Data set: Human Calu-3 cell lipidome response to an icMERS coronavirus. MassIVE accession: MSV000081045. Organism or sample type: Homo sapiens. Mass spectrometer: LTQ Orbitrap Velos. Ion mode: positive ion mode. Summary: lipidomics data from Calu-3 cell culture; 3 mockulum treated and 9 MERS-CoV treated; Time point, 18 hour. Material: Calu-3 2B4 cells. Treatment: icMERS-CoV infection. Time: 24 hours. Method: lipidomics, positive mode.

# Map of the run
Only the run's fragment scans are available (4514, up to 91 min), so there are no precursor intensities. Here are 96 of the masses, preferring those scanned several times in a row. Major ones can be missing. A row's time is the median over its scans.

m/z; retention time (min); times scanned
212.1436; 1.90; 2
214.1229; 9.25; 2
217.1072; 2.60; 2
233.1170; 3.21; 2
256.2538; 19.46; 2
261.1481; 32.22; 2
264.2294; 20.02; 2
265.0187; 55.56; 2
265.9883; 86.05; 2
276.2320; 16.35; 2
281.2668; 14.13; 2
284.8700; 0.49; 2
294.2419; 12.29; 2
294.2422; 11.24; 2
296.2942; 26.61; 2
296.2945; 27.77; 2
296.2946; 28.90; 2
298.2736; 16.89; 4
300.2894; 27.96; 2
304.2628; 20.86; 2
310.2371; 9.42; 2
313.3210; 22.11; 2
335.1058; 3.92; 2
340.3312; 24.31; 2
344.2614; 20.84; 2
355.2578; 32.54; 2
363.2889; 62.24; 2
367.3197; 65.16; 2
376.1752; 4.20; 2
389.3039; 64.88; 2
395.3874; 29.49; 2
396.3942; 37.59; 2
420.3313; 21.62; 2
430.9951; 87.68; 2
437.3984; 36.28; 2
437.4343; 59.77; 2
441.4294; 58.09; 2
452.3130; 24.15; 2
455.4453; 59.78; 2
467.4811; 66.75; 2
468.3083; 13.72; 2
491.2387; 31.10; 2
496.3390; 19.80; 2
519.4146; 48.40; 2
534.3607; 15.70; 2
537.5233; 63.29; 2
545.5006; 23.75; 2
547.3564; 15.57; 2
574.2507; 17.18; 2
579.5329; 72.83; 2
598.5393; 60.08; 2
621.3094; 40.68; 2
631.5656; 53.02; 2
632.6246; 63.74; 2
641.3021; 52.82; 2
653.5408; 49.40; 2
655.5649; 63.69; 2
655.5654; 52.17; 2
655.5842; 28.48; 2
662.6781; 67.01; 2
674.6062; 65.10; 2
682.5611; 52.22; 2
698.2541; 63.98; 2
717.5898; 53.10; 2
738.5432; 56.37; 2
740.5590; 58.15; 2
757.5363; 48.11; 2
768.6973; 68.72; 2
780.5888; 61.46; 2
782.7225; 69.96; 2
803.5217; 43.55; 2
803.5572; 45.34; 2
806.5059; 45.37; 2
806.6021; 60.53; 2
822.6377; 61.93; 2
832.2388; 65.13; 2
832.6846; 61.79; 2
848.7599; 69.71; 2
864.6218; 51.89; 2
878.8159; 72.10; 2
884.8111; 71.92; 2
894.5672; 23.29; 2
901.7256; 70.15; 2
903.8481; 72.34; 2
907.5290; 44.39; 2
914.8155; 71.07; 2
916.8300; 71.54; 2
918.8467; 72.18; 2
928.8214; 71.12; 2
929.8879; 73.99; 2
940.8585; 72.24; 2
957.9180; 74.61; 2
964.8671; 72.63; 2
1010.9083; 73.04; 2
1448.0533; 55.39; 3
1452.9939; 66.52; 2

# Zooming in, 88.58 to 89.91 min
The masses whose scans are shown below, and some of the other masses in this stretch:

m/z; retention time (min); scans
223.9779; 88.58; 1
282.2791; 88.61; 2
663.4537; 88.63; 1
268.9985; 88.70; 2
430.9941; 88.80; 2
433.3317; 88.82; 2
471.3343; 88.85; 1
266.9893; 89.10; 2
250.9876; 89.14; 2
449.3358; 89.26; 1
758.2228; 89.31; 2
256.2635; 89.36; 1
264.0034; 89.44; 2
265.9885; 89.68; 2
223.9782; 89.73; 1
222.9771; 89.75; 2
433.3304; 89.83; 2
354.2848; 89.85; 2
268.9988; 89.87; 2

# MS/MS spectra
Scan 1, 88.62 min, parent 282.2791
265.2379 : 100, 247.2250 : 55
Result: The ion is C18H36NO+. A better scan would help confirm this.

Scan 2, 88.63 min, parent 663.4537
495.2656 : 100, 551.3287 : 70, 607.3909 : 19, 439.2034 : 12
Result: [M+H]+ of C42H63O4P; best candidate, uncertain: Tris(2,4-di-tert-butylphenyl)phosphate, CC(C)(C)c1ccc(OP(=O)(Oc2ccc(C(C)(C)C)cc2C(C)(C)C)Oc2ccc(C(C)(C)C)cc2C(C)(C)C)c(C(C)(C)C)c1. Estimated probability 0.54.
Structure candidates for C42H63O4P [M+H]+, most likely first:
Tris(2,4-di-tert-butylphenyl)phosphate, CC(C)(C)c1ccc(OP(=O)(Oc2ccc(C(C)(C)C)cc2C(C)(C)C)Oc2ccc(C(C)(C)C)cc2C(C)(C)C)c(C(C)(C)C)c1 (0.54)
tris(3,5-ditert-butylphenyl) phosphate, CC(C)(C)c1cc(OP(=O)(Oc2cc(C(C)(C)C)cc(C(C)(C)C)c2)Oc2cc(C(C)(C)C)cc(C(C)(C)C)c2)cc(C(C)(C)C)c1 (0.04)
not listed (0.42)
Fragment ions:
439.2034 C26H32O4P+
495.2656 C30H40O4P+
551.3287 C34H48O4P+
607.3909 C38H56O4P+ (C4H8 lost)

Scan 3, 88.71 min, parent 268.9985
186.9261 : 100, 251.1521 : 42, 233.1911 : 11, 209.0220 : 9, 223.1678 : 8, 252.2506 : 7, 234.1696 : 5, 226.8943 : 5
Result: Likely salt cluster ion: C6H9O6Na4+. A better scan would help confirm this. Estimated probability 0.95.

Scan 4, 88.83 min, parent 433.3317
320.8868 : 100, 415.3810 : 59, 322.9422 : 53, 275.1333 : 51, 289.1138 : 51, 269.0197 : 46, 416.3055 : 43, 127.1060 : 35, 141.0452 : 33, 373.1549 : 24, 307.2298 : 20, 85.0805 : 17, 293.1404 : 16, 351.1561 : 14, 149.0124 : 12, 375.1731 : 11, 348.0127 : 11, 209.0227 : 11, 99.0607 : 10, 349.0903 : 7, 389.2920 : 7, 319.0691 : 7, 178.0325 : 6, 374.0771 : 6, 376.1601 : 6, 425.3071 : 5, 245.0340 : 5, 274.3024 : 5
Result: Ion formula probably C27H45O4+. A better scan would help confirm this. Much of the strong signal is not assigned to this ion.

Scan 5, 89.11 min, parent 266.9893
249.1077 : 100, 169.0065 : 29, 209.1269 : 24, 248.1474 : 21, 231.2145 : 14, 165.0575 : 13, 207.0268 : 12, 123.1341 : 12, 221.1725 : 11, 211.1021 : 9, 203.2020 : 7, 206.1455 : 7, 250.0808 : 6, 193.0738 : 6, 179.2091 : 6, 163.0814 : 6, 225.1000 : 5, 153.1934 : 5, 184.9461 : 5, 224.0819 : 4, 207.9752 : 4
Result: Reads as inorganic or metal-containing ion. A better scan would help confirm this. Estimated probability 0.78.

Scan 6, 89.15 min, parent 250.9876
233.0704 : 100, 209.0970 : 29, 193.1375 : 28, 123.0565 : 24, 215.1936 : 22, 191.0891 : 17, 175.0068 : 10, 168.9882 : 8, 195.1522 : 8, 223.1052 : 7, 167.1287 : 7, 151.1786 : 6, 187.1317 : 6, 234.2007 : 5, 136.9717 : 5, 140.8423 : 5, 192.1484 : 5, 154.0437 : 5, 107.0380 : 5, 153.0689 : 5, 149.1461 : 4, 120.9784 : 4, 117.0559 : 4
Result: Reads as inorganic or metal-containing ion. A better scan would help confirm this. Estimated probability 0.78.

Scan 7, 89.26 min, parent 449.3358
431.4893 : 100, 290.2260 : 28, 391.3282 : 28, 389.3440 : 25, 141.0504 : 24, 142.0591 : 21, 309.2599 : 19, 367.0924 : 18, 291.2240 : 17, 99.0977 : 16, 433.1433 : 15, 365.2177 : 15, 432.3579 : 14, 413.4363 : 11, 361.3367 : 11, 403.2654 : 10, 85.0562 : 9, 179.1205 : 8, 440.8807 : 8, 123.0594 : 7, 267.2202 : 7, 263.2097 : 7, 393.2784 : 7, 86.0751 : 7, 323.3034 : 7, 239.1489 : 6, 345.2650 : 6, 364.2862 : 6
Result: Ion formula probably C26H45N2O4+. A better scan would help confirm this.

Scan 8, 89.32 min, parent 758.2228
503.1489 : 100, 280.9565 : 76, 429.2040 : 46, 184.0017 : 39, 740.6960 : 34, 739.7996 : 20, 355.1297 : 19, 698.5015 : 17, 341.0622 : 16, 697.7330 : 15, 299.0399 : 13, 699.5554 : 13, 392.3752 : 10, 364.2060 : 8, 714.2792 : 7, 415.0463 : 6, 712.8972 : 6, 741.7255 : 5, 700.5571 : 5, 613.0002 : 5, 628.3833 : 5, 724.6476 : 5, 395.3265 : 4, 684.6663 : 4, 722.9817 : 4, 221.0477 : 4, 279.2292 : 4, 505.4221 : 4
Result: Reads as siloxane background ion. A better scan would help confirm this. Estimated probability 0.93.

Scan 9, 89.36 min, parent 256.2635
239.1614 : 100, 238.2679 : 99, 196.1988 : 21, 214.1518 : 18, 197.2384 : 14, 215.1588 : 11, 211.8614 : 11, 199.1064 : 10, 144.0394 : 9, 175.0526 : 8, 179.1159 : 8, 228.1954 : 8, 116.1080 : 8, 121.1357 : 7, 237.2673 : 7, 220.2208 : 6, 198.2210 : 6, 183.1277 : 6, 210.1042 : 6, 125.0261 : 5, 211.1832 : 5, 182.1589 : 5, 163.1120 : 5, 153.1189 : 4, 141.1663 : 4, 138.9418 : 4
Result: Ion formula probably C16H34NO+. A better scan would help confirm this.

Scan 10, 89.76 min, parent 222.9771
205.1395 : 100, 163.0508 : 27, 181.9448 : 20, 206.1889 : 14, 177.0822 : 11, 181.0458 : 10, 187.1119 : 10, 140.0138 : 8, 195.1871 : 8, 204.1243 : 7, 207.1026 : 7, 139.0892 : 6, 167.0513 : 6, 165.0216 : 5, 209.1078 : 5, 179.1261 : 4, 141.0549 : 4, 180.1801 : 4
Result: Reads as inorganic or metal-containing ion. A better scan would help confirm this. Estimated probability 0.78.

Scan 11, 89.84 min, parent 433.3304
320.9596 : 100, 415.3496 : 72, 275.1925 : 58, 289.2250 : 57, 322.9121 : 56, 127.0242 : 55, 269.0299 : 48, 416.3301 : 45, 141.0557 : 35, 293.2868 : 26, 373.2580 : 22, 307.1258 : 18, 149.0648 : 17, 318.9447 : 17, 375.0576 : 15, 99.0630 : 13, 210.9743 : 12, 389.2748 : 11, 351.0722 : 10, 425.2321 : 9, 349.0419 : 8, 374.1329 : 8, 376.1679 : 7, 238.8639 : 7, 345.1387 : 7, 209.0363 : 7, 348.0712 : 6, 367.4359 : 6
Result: Ion formula probably C27H45O4+. Much of the strong signal is not assigned to this ion.

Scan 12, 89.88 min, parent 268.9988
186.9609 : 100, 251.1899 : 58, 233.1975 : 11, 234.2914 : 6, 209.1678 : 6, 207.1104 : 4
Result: Likely salt cluster ion: C6H9O6Na4+. A better scan would help confirm this. Estimated probability 0.95.

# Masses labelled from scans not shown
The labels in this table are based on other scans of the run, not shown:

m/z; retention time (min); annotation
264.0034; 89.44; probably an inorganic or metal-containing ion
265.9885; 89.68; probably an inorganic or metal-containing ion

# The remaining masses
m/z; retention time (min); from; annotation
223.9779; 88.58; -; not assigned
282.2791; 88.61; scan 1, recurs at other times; probably C18H36NO+ (perhaps background, or a peak's tail)
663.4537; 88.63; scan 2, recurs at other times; tentatively Tris(2,4-di-tert-butylphenyl)phosphate, C42H63O4P [M+H]+, usually a lab contaminant (perhaps background, or a peak's tail)
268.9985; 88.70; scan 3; probably a salt cluster ion
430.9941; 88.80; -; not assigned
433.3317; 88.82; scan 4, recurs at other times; tentatively C27H45O4+ (the spectrum may be mixed) (perhaps background, or a peak's tail)
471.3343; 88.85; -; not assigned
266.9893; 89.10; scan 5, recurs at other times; probably an inorganic or metal-containing ion (perhaps background, or a peak's tail)
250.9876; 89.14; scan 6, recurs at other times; probably an inorganic or metal-containing ion (perhaps background, or a peak's tail)
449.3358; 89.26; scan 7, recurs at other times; tentatively C26H45N2O4+ (perhaps background, or a peak's tail)
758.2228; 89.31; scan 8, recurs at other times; probably a siloxane background ion (perhaps background, or a peak's tail)
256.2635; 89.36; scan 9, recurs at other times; tentatively C16H34NO+ (perhaps background, or a peak's tail)
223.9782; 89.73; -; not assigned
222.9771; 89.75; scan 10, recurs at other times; probably an inorganic or metal-containing ion (perhaps background, or a peak's tail)
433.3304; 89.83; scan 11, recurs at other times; tentatively C27H45O4+ (the spectrum may be mixed) (perhaps background, or a peak's tail)
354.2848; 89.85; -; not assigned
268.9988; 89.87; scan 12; probably a salt cluster ion